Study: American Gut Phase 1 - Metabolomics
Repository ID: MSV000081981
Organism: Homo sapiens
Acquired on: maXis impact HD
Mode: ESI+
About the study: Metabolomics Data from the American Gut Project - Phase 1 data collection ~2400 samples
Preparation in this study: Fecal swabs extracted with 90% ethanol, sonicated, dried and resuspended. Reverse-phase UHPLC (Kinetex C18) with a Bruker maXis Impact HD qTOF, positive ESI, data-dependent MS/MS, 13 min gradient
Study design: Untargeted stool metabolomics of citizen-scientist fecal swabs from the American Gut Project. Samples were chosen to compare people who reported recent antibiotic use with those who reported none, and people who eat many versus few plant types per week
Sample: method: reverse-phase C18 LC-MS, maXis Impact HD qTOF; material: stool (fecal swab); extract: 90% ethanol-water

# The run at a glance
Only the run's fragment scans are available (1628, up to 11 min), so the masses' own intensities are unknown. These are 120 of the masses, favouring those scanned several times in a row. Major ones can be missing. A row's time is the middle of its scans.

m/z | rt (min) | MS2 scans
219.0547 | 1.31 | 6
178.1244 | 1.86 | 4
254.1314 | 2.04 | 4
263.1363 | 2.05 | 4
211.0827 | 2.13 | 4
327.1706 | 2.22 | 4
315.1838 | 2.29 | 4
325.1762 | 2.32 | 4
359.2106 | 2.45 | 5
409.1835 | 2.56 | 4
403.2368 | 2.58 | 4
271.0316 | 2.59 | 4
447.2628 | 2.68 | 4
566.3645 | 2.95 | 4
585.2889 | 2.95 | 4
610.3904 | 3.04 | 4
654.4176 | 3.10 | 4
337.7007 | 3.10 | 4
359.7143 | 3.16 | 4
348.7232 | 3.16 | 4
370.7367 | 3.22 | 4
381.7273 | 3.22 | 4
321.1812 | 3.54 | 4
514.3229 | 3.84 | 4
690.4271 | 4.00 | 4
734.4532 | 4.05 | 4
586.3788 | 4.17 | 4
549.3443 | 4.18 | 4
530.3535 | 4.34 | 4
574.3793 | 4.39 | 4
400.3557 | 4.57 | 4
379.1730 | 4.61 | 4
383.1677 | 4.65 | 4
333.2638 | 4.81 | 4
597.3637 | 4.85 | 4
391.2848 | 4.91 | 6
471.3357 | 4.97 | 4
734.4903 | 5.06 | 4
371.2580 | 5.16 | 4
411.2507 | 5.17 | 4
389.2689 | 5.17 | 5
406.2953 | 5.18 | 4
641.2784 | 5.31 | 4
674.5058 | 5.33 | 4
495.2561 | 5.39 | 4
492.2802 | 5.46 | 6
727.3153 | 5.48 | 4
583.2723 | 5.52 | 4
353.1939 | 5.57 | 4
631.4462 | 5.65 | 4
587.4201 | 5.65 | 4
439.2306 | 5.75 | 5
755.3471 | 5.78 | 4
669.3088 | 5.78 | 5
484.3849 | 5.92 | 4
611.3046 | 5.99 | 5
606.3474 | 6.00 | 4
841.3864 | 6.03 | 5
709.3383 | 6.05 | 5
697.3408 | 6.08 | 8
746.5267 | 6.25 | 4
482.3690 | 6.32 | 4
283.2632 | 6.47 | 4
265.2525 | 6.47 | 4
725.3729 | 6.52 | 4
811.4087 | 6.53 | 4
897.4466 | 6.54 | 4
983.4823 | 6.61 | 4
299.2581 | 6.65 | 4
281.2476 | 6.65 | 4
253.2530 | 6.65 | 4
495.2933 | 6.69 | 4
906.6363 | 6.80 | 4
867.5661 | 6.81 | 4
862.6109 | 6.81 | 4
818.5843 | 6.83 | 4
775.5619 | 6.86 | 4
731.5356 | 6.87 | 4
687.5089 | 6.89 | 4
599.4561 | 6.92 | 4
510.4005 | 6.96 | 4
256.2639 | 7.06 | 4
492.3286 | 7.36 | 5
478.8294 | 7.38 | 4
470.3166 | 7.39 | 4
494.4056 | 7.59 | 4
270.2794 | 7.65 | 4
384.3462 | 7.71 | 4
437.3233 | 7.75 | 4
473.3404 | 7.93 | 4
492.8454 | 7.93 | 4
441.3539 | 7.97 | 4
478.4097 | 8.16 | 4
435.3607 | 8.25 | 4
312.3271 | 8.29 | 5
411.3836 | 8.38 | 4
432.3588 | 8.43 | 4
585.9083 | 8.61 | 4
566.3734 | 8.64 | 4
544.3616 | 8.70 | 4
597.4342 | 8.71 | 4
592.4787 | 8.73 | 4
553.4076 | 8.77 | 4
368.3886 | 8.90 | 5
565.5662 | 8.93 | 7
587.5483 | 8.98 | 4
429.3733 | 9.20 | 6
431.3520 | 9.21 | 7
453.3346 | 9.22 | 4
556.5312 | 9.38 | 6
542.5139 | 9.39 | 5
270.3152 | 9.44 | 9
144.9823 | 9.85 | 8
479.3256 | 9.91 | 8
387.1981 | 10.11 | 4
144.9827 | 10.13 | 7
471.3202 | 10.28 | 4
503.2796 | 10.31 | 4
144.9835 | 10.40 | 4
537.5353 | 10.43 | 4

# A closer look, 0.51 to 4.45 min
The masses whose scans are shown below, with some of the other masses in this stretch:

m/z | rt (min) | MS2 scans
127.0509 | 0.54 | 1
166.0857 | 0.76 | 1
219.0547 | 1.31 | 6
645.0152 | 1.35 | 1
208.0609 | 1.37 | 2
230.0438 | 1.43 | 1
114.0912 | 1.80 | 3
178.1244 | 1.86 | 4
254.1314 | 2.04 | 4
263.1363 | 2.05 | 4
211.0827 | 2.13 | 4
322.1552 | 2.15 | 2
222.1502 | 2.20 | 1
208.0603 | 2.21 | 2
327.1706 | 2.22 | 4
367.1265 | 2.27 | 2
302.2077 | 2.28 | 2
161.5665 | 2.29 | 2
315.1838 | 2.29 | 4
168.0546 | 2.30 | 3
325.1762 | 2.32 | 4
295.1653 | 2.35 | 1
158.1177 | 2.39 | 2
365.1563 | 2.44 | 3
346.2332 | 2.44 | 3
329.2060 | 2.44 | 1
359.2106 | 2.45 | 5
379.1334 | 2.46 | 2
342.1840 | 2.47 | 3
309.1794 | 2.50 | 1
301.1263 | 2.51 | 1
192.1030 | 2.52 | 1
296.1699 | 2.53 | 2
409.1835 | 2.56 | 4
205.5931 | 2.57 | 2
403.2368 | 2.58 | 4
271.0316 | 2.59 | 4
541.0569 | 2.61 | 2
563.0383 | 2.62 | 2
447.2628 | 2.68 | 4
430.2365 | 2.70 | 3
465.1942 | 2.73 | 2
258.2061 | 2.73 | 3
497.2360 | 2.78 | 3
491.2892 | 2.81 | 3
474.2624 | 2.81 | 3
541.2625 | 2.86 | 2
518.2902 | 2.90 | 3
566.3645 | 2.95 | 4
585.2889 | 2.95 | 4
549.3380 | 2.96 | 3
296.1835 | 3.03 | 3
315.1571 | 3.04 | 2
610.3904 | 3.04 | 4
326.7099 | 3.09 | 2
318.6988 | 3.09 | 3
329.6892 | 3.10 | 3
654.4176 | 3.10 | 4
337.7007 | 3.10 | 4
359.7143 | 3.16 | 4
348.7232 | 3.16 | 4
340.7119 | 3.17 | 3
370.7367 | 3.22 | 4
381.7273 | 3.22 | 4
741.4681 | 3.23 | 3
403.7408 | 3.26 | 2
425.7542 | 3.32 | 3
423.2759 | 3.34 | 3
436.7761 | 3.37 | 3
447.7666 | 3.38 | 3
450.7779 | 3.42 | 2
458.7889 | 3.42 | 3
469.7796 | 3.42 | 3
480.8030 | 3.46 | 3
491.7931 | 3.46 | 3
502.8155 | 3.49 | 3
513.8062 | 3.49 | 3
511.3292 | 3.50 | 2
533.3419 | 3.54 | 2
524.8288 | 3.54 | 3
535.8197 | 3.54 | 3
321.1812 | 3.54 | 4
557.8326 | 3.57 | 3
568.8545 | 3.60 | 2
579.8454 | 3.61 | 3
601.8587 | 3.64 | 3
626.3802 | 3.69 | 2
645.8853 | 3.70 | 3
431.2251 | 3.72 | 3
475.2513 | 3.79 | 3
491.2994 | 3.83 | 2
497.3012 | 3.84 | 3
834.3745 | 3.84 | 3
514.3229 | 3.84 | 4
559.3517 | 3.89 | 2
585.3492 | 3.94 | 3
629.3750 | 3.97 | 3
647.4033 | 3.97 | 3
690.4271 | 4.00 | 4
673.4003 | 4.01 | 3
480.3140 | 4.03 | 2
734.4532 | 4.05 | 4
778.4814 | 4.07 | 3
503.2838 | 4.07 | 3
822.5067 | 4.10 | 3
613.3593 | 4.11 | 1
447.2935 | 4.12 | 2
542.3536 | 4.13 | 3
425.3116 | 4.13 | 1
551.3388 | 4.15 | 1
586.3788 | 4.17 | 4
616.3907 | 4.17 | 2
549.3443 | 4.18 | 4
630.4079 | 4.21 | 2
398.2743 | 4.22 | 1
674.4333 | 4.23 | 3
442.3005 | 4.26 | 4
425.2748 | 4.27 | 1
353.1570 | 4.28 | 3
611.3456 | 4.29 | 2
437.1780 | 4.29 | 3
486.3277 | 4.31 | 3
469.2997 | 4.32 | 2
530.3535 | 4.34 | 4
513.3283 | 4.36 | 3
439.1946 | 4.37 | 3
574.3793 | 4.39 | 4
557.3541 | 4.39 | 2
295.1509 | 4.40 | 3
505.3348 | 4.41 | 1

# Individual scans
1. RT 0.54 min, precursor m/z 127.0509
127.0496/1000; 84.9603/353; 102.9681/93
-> Best ion formula, uncertain: C5H7N2O2+. A better scan would help confirm this.

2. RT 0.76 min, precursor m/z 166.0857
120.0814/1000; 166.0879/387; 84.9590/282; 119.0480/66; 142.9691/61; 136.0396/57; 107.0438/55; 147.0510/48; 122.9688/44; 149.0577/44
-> Likely formula C9H11NO2 ([M+H]+, ion C9H12NO2+). A better scan would help confirm this. Confidence 0.83.
Peaks:
  119.0480: C8H7O+
  120.0814: C8H10N+
  136.0396: C7H6NO2+
  166.0879: C9H12NO2+ precursor
Chance of each structure for C9H11NO2 [M+H]+:
  Phenylalanine, NC(Cc1ccccc1)C(=O)O 21%
  none of these 79%

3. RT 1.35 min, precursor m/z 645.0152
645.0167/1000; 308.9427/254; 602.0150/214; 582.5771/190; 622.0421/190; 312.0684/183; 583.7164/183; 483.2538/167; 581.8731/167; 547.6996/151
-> Reads as inorganic or metal-containing ion. Confidence 0.65.

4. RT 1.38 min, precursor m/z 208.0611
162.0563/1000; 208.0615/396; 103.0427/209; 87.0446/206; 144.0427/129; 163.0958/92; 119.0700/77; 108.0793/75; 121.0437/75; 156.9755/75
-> Composition C10H10NO4+; not identified further. A better scan would help confirm this.

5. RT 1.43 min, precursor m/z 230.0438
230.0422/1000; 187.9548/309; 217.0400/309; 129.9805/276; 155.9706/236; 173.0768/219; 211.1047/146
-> Best ion formula, uncertain: C10H9NNaO4+. Another ion of the same compound would help confirm this. Much of the strong signal is not assigned to this ion.

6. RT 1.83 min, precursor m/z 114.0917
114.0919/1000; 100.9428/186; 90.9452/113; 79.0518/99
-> Best ion formula, uncertain: C6H12NO+.

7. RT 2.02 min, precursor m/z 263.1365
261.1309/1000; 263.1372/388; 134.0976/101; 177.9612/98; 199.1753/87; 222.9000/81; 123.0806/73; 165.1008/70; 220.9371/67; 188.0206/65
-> Best ion formula, uncertain: C12H20N2NaO3+. Another ion of the same compound would help confirm this.

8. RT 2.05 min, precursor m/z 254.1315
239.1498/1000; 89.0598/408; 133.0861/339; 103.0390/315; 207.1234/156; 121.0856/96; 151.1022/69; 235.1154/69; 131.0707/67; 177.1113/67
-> No confident match or formula.

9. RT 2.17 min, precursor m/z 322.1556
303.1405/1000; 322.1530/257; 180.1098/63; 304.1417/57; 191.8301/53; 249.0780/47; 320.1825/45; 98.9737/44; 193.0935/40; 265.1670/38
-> Best ion formula, uncertain: C19H20N3O2+. A better scan would help confirm this.

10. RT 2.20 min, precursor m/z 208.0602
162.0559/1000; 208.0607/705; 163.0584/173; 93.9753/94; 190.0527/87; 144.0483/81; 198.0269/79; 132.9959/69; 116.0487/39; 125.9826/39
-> Composition C10H10NO4+; not identified further. A better scan would help confirm this.

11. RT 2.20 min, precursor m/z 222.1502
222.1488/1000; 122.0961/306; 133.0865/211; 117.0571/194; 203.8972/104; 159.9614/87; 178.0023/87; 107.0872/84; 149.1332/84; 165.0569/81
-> Best ion formula, uncertain: C13H20NO2+. A better scan would help confirm this.

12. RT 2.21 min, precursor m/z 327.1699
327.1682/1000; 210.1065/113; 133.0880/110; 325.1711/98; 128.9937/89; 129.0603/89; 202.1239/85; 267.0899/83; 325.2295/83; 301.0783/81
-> Best ion formula, uncertain: C19H23N2O3+.

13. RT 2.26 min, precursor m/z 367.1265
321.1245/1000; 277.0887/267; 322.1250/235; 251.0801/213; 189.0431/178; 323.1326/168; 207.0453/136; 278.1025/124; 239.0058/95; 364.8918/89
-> Best ion formula, uncertain: C20H19N2O5+. A better scan would help confirm this. Confidence 0.76.
Peaks:
  251.0801: C15H11N2O2+
  278.1025: C14H16NO5+
  321.1245: C19H17N2O3+

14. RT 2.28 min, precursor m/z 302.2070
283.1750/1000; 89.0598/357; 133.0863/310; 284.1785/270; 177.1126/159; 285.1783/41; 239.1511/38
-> Likely magnesium adduct ion: MgC16H31O2Na+. Confidence 0.53.

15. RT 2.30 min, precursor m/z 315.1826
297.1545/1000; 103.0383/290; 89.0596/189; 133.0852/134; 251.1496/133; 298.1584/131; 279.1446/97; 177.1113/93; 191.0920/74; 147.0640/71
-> Likely magnesium adduct ion: MgC15H31O3S+. Confidence 0.50.

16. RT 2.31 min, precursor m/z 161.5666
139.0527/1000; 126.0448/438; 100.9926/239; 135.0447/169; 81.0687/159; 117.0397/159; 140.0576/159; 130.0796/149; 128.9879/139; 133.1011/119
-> Unknown.

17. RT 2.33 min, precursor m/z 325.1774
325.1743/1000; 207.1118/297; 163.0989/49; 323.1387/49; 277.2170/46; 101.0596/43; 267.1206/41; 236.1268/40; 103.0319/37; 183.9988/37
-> Best ion formula, uncertain: C16H25N2O5+. A better scan would help confirm this. Confidence 0.69.
Peaks:
  101.0596: C5H9O2+
  163.0989: C10H13NO+•
  207.1118: C11H15N2O2+
  236.1268: C13H18NO3+
  267.1206: C14H19O5+
  325.1743: C16H25N2O5+ precursor

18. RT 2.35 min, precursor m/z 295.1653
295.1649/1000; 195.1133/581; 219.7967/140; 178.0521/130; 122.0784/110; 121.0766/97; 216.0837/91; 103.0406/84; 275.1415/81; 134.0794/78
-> Best ion formula, uncertain: C15H23N2O4+. A better scan would help confirm this.

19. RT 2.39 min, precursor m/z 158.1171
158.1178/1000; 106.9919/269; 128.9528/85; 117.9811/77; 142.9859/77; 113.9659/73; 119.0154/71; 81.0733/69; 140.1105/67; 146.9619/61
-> Best ion formula, uncertain: C8H16NO2+.

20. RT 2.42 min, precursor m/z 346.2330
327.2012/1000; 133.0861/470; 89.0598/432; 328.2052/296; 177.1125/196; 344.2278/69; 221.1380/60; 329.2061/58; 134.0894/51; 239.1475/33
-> Fragments with one fitting formula: 133.0861 C6H13O3+, 89.0598 C4H9O2+. Possible markers: 133.0861 (polyethylene glycol unit), 89.0598 (polyethylene glycol unit).

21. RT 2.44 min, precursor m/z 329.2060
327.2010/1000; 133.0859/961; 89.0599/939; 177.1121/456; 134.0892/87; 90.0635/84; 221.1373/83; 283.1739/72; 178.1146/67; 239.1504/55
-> Fragments with one fitting formula: 133.0859 C6H13O3+, 89.0599 C4H9O2+. Possible markers: 133.0859 (polyethylene glycol unit), 89.0599 (polyethylene glycol unit).

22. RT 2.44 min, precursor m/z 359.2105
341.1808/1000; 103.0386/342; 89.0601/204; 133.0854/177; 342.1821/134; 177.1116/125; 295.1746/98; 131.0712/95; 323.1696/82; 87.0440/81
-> Likely magnesium adduct ion: MgC17H35O4S+. Confidence 0.81.

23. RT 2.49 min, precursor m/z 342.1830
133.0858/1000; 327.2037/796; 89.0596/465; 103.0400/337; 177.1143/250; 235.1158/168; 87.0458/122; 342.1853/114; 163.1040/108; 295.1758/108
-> Likely magnesium adduct ion: MgC18H28N3S+. Confidence 0.64.

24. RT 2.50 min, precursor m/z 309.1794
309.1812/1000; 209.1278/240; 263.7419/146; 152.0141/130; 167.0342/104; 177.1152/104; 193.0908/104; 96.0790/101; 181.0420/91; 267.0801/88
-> Best ion formula, uncertain: C16H25N2O4+. A better scan would help confirm this.

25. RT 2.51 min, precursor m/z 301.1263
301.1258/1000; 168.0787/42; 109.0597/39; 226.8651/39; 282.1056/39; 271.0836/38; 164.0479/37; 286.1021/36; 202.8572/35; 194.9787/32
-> Best ion formula, uncertain: C12H22NaO7+. Another ion of the same compound would help confirm this.

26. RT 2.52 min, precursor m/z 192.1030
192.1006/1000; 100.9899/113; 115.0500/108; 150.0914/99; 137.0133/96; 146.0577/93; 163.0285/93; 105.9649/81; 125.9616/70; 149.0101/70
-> Best ion formula, uncertain: C11H14NO2+. A better scan would help confirm this.

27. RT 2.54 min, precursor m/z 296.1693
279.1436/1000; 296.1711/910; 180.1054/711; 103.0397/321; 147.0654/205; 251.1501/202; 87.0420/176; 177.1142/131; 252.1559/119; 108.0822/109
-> Best ion formula, uncertain: C12H26NO7+. A better scan would help confirm this. Confidence 0.71.
Peaks:
  103.0397: C4H7O3+
  147.0654: C6H11O4+
  177.1142: C11H15NO+•
  279.1436: C12H23O7+
  296.1711: C12H26NO7+ precursor
Chance of each structure for C12H22O7 [M+NH4]+:
  1,4,7,10,13,16-hexaoxacyclooctadecan-2-one, O=C1COCCOCCOCCOCCOCCO1 40%
  none of these 60%

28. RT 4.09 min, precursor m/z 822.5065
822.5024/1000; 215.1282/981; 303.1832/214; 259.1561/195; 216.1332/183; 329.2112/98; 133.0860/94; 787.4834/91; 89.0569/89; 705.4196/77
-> Best ion formula, uncertain: C37H76NO18+. A better scan would help confirm this. Confidence 0.88.
Peaks:
  133.0860: C6H13O3+
  215.1282: C11H19O4+
  259.1561: C16H21NO2+•
  303.1832: C18H25NO3+•
  329.2112: C21H29O3+
  822.5024: C37H76NO18+ precursor

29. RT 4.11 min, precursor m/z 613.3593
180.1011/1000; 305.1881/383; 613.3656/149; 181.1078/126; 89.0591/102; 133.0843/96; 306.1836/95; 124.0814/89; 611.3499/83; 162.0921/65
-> Best ion formula, uncertain: C33H49N4O7+. Confidence 0.60. Likely class: Tetrapyrroles and derivatives.
Peaks:
  180.1011: C10H14NO2+
  181.1078: C8H13N4O+
  306.1836: C21H24NO+
  613.3656: C33H49N4O7+ precursor

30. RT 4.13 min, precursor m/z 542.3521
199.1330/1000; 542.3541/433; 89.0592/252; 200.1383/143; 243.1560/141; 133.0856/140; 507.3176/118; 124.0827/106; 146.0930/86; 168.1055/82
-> Best ion formula, uncertain: C25H52NO11+. Confidence 0.70.
Peaks:
  89.0592: C4H9O2+
  133.0856: C6H13O3+
  199.1330: C11H19O3+
  507.3176: C25H47O10+
  542.3541: C25H52NO11+ precursor

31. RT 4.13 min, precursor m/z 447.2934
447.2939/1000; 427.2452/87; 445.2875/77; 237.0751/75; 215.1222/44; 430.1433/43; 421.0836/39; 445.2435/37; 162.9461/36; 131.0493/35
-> Best ion formula, uncertain: C21H44NaO8+. Another ion of the same compound would help confirm this.

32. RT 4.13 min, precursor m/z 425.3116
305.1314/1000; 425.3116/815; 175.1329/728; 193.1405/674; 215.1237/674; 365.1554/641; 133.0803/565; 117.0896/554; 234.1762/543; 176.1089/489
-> Best ion formula, uncertain: C21H45O8+. A better scan would help confirm this.

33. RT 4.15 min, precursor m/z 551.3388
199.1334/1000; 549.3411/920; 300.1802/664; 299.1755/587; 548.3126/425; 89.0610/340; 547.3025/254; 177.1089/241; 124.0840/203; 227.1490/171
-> Unassigned.

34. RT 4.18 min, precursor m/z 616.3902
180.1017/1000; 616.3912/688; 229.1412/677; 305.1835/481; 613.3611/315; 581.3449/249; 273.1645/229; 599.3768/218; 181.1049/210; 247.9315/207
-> Best ion formula, uncertain: C28H58NO13+. A better scan would help confirm this.

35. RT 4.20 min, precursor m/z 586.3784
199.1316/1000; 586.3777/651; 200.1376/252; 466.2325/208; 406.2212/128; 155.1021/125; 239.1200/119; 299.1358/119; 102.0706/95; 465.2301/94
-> Likely formula C27H52O12 ([M+NH4]+, ion C27H56NO12+). A better scan would help confirm this. Confidence 0.75.
Peaks:
  199.1316: C11H19O3+
  299.1358: C14H21NO6+•
  586.3777: C27H56NO12+ precursor

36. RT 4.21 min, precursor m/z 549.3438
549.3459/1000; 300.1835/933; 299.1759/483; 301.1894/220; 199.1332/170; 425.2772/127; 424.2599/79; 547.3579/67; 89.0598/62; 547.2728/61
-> Fragments with one fitting formula: 89.0598 C4H9O2+.

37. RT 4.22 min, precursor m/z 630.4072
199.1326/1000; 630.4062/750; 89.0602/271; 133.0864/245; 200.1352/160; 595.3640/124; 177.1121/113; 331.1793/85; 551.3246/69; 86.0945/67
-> Likely formula C29H56O13 ([M+NH4]+, ion C29H60NO13+). A better scan would help confirm this. Confidence 0.75.
Peaks:
  89.0602: C4H9O2+
  133.0864: C6H13O3+
  177.1121: C8H17O4+
  199.1326: C11H19O3+
  595.3640: C29H55O12+
  630.4062: C29H60NO13+ precursor

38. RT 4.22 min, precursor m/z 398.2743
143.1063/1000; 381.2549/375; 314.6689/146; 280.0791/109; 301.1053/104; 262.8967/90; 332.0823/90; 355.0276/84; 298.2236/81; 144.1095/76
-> Best ion formula, uncertain: C18H40NO8+. A better scan would help confirm this. Confidence 0.80.
Peaks:
  143.1063: C8H15O2+
Chance of each structure for C18H36O8 [M+NH4]+:
  CC(=O)CCCCOCCOCCOCCOCCOCCOCCO 7%
  CCCCCC(=O)OCCOCCOCCOCCOCCOCCO 3%
  none of these 90%

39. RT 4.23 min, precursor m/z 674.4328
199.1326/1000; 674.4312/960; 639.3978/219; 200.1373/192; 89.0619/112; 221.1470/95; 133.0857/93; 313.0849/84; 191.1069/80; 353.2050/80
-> Best ion formula, uncertain: C31H64NO14+. A better scan would help confirm this. Confidence 0.76.
Peaks:
  133.0857: C6H13O3+
  191.1069: C12H15O2+
  199.1326: C11H19O3+

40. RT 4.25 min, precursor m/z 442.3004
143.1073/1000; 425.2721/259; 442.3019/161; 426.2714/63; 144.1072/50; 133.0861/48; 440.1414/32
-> [M+NH4]+ of C20H40O9, probably CCCCCC(=O)OCCOCCOCCOCCOCCOCCOCCO. Confidence 0.72. Likely class: Fatty Acyls.
Peaks:
  133.0861: C6H13O3+
  143.1073: C8H15O2+
  425.2721: C20H41O9+
  426.2714: C19H40NO9+
  442.3019: C20H44NO9+ precursor
Chance of each structure for C20H40O9 [M+NH4]+:
  CCCCCC(=O)OCCOCCOCCOCCOCCOCCOCCO 72%
  none of these 28%

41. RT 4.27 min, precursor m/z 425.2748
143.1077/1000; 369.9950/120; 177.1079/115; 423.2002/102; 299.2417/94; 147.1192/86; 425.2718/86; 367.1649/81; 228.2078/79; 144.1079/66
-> Appears at about the same time as scan 40, and the two masses fit one molecule, C20H40O9, as [M+NH4]+ there and [M+H]+ here. So this ion is probably C20H41O9+.

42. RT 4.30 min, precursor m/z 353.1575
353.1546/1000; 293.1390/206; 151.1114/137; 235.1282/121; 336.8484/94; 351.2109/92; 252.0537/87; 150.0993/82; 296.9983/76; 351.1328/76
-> Best ion formula, uncertain: C16H26NaO7+.

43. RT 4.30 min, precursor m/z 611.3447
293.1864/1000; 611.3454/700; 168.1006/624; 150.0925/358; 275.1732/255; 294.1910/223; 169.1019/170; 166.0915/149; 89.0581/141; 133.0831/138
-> Likely formula C33H46N4O7 ([M+H]+, ion C33H47N4O7+). A better scan would help confirm this. Confidence 0.74.
Peaks:
  275.1732: C16H23N2O2+
  293.1864: C16H25N2O3+
  611.3454: C33H47N4O7+ precursor

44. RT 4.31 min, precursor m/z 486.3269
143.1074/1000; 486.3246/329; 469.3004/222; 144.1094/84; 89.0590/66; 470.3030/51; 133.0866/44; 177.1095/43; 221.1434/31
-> Best ion formula, uncertain: C22H48NO10+. Another ion of the same compound would help confirm this. Confidence 0.76.
Peaks:
  89.0590: C4H9O2+
  133.0866: C6H13O3+
  143.1074: C8H15O2+
  469.3004: C22H45O10+
  486.3246: C22H48NO10+ precursor

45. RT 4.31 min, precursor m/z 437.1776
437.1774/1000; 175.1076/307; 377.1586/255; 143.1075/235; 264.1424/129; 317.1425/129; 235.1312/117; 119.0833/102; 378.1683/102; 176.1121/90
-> Composition C20H30NaO9+; not identified further.

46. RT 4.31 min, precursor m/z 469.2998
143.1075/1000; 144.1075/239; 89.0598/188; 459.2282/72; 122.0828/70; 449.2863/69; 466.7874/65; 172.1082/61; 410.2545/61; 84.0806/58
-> Composition C22H45O10+; not identified further. A better scan would help confirm this.

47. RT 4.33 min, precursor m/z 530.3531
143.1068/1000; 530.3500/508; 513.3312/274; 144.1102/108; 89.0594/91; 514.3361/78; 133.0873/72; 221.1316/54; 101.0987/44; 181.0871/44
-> Likely formula C24H48O11 ([M+NH4]+, ion C24H52NO11+). Confidence 0.92. Likely class: Fatty Acyls. A better scan would help confirm this.
Peaks:
  89.0594: C4H9O2+
  143.1068: C8H15O2+
  221.1316: C17H17+
  530.3500: C24H52NO11+ precursor
Chance of each structure for C24H48O11 [M+NH4]+:
  CCCCCC(=O)OCCOCCOCCOCCOCCOCCOCCOCCOCCO 39%
  CCC(C)CC(=O)OCCOCCOCCOCCOCCOCCOCCOCCOCCO (in silico) 6%
  none of these 55%

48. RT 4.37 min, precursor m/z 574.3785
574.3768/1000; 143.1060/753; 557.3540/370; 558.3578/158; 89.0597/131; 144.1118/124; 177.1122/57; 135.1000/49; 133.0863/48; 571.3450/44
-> [M+NH4]+ of C26H52O12; best candidate, uncertain: CCCCCC(=O)OCCOCCOCCOCCOCCOCCOCCOCCOCCOCCO. Confidence 0.67. Likely class: Fatty Acyls.
Peaks:
  89.0597: C4H9O2+
  133.0863: C6H13O3+
  143.1060: C8H15O2+
  177.1122: C8H17O4+
  557.3540: C26H53O12+
  574.3768: C26H56NO12+ precursor
Chance of each structure for C26H52O12 [M+NH4]+:
  CCCCCC(=O)OCCOCCOCCOCCOCCOCCOCCOCCOCCOCCO 67%
  CCC(C)(C)C(=O)OCCOCCOCCOCCOCCOCCOCCOCCOCCOCCO 4%
  none of these 29%

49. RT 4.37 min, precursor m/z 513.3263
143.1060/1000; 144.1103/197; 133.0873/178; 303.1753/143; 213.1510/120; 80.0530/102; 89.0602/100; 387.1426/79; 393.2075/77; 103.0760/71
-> Comes out with scan 47, and together they fit one molecule, C24H48O11, as [M+NH4]+ there and [M+H]+ here. That would make the ion C24H49O11+.
Peaks:
  89.0602: C4H9O2+
  103.0760: C5H11O2+
  143.1060: C8H15O2+

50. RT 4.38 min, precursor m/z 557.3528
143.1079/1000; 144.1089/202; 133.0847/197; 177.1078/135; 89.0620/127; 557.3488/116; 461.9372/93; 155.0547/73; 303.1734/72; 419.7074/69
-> Elutes with scan 48, and the two masses fit one molecule, C26H52O12, as [M+NH4]+ there and [M+H]+ here. So this ion is probably C26H53O12+.

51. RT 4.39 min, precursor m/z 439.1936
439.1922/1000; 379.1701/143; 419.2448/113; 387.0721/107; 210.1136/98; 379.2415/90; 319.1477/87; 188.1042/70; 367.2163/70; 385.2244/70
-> Best ion formula, uncertain: C20H32NaO9+. A better scan would help confirm this.

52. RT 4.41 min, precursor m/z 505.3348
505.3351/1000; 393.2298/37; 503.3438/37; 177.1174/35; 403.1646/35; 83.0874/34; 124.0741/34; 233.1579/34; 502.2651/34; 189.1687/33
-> Best ion formula, uncertain: C24H50NaO9+. Another ion of the same compound would help confirm this.

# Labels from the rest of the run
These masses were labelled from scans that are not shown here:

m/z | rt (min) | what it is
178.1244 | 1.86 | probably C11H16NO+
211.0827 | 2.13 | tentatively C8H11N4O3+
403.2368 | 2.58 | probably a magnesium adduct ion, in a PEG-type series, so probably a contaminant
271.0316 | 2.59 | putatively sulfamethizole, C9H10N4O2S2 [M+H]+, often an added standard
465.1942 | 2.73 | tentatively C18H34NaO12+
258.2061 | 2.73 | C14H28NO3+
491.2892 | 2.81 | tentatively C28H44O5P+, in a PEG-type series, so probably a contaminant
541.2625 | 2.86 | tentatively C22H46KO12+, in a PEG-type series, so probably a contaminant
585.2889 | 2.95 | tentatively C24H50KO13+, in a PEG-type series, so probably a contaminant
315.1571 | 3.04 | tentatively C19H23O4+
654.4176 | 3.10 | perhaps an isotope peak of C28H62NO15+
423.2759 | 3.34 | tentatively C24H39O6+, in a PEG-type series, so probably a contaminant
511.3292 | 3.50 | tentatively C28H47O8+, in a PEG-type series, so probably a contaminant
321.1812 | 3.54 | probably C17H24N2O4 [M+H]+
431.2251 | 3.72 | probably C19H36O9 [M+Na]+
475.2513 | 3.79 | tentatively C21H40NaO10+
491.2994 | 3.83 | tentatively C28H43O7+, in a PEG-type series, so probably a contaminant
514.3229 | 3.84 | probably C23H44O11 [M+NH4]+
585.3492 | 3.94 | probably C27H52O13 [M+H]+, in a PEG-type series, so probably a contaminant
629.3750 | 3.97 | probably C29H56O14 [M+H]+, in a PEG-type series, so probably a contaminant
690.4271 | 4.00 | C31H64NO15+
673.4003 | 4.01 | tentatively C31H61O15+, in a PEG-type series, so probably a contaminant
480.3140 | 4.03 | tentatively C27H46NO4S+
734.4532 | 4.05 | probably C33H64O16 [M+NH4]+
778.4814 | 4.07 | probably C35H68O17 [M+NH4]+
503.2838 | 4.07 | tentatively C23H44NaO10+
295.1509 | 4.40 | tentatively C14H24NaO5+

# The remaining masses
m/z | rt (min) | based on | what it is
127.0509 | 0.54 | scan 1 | tentatively C5H7N2O2+
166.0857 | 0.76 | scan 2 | probably C9H11NO2 [M+H]+
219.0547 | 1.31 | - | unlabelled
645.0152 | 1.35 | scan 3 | probably an inorganic or metal-containing ion
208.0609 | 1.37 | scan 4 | probably C10H10NO4+
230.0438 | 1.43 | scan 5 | tentatively C10H9NNaO4+ (the spectrum may be mixed)
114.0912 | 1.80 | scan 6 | tentatively C6H12NO+
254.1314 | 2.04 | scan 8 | unlabelled
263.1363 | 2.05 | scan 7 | tentatively C12H20N2NaO3+
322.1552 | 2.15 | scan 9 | tentatively C19H20N3O2+
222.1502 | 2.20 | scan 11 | tentatively C13H20NO2+
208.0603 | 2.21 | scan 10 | probably C10H10NO4+
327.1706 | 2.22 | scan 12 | tentatively C19H23N2O3+
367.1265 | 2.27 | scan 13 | tentatively C20H19N2O5+
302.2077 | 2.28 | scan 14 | probably a magnesium adduct ion
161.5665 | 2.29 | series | likely an ethoxylated polymer, one of a series 44.026 Da apart in neutral mass
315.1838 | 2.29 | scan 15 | probably a magnesium adduct ion, in a PEG-type series, so probably a contaminant
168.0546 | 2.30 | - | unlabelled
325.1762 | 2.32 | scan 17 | tentatively C16H25N2O5+
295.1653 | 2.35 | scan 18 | tentatively C15H23N2O4+
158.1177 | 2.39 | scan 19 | tentatively C8H16NO2+
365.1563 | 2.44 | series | likely an ethoxylated polymer, one of a series 44.026 Da apart in neutral mass
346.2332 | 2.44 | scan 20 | unlabelled
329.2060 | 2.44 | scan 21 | unlabelled
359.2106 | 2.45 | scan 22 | probably a magnesium adduct ion, in a PEG-type series, so probably a contaminant
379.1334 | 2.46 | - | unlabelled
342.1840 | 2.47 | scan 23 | probably a magnesium adduct ion
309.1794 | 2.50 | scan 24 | tentatively C16H25N2O4+
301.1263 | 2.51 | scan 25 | tentatively C12H22NaO7+
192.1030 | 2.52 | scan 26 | tentatively C11H14NO2+
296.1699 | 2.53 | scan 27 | tentatively C12H26NO7+
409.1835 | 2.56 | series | likely an ethoxylated polymer, one of a series 44.026 Da apart in neutral mass
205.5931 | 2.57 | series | likely an ethoxylated polymer, one of a series 44.026 Da apart in neutral mass
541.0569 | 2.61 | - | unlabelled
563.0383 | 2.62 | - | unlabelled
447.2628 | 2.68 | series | likely an ethoxylated polymer, one of a series 44.026 Da apart in neutral mass
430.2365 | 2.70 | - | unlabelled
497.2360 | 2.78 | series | likely an ethoxylated polymer, one of a series 44.026 Da apart in neutral mass
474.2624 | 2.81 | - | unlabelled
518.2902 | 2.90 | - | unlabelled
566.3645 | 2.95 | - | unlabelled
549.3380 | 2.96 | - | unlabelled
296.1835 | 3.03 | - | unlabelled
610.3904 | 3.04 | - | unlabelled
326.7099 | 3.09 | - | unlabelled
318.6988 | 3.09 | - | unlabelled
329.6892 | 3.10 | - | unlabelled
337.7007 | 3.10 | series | likely an ethoxylated polymer, one of a series 44.026 Da apart in neutral mass
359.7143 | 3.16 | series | likely an ethoxylated polymer, one of a series 44.026 Da apart in neutral mass
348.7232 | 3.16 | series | likely an ethoxylated polymer, one of a series 44.026 Da apart in neutral mass
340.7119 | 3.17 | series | likely an ethoxylated polymer, one of a series 44.026 Da apart in neutral mass
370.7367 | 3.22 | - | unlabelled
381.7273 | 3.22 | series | likely an ethoxylated polymer, one of a series 44.026 Da apart in neutral mass
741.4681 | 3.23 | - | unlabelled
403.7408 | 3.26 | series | likely an ethoxylated polymer, one of a series 44.026 Da apart in neutral mass
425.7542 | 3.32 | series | likely an ethoxylated polymer, one of a series 44.026 Da apart in neutral mass
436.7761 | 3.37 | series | likely an ethoxylated polymer, one of a series 44.026 Da apart in neutral mass
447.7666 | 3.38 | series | likely an ethoxylated polymer, one of a series 44.026 Da apart in neutral mass
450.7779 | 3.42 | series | likely an ethoxylated polymer, one of a series 44.026 Da apart in neutral mass
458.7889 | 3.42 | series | likely an ethoxylated polymer, one of a series 44.026 Da apart in neutral mass
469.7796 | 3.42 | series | likely an ethoxylated polymer, one of a series 44.026 Da apart in neutral mass
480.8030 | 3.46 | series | likely an ethoxylated polymer, one of a series 44.026 Da apart in neutral mass
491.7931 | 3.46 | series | likely an ethoxylated polymer, one of a series 44.026 Da apart in neutral mass
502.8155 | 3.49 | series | likely an ethoxylated polymer, one of a series 44.026 Da apart in neutral mass
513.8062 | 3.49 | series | likely an ethoxylated polymer, one of a series 44.026 Da apart in neutral mass
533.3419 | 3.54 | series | likely an ethoxylated polymer, one of a series 44.026 Da apart in neutral mass
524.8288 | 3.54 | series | likely an ethoxylated polymer, one of a series 44.026 Da apart in neutral mass
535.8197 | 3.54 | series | likely an ethoxylated polymer, one of a series 44.026 Da apart in neutral mass
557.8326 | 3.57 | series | likely an ethoxylated polymer, one of a series 44.026 Da apart in neutral mass
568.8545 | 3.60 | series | likely an ethoxylated polymer, one of a series 44.026 Da apart in neutral mass
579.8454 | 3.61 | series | likely an ethoxylated polymer, one of a series 44.026 Da apart in neutral mass
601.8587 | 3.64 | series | likely an ethoxylated polymer, one of a series 44.026 Da apart in neutral mass
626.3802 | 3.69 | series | likely an ethoxylated polymer, one of a series 44.026 Da apart in neutral mass
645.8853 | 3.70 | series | likely an ethoxylated polymer, one of a series 44.026 Da apart in neutral mass
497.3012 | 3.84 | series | likely an ethoxylated polymer, one of a series 44.026 Da apart in neutral mass
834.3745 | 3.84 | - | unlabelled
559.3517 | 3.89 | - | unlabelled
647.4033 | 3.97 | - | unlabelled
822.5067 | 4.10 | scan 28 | tentatively C37H76NO18+
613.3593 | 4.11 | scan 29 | tentatively C33H49N4O7+
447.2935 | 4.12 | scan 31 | tentatively C21H44NaO8+
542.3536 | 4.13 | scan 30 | tentatively C25H52NO11+, in a PEG-type series, so probably a contaminant
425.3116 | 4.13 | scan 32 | tentatively C21H45O8+
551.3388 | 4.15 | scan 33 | unlabelled
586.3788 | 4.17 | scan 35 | probably C27H52O12 [M+NH4]+, in a PEG-type series, so probably a contaminant
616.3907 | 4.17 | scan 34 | tentatively C28H58NO13+
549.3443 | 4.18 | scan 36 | unlabelled
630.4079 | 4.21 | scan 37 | probably C29H56O13 [M+NH4]+, in a PEG-type series, so probably a contaminant
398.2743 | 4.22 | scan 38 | tentatively C18H40NO8+, in a PEG-type series, so probably a contaminant
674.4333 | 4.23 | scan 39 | tentatively C31H64NO14+, in a PEG-type series, so probably a contaminant
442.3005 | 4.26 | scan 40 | likely CCCCCC(=O)OCCOCCOCCOCCOCCOCCOCCO, C20H40O9 [M+NH4]+, usually a lab contaminant
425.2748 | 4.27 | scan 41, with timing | probably [M+H]+ of the molecule that gives 442.3005 (likely CCCCCC(=O)OCCOCCOCCOCCOCCOCCOCCO), usually a lab contaminant
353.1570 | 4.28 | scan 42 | tentatively C16H26NaO7+
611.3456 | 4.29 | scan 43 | probably C33H46N4O7 [M+H]+
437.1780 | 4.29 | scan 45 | probably C20H30NaO9+
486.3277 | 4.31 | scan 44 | tentatively C22H48NO10+, in a PEG-type series, so probably a contaminant
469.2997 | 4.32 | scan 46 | probably C22H45O10+, in a PEG-type series, so probably a contaminant
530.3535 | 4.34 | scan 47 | probably C24H48O11 [M+NH4]+, in a PEG-type series, so probably a contaminant
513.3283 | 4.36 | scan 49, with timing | probably [M+H]+ of the molecule that gives 530.3535 (C24H48O11), in a PEG-type series, so probably a contaminant
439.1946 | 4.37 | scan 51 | tentatively C20H32NaO9+
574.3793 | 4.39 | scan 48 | tentatively CCCCCC(=O)OCCOCCOCCOCCOCCOCCOCCOCCOCCOCCO, C26H52O12 [M+NH4]+, usually a lab contaminant
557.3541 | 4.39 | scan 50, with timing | probably [M+H]+ of the molecule that gives 574.3793 (tentatively CCCCCC(=O)OCCOCCOCCOCCOCCOCCOCCOCCOCCOCCO), usually a lab contaminant
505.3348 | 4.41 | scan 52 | tentatively C24H50NaO9+

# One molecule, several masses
- At 4.26 min, 2 masses probably come from one molecule, likely CCCCCC(=O)OCCOCCOCCOCCOCCOCCOCCO (C20H40O9), usually a lab contaminant: 442.3005 [M+NH4]+ and 425.2748 [M+H]+.
- At 4.34 min, 2 masses probably come from one molecule, C24H48O11, in a PEG-type series, so probably a contaminant: 530.3535 [M+NH4]+ and 513.3283 [M+H]+.
- At 4.39 min, 2 masses probably come from one molecule, tentatively CCCCCC(=O)OCCOCCOCCOCCOCCOCCOCCOCCOCCOCCO (C26H52O12), usually a lab contaminant: 574.3793 [M+NH4]+ and 557.3541 [M+H]+.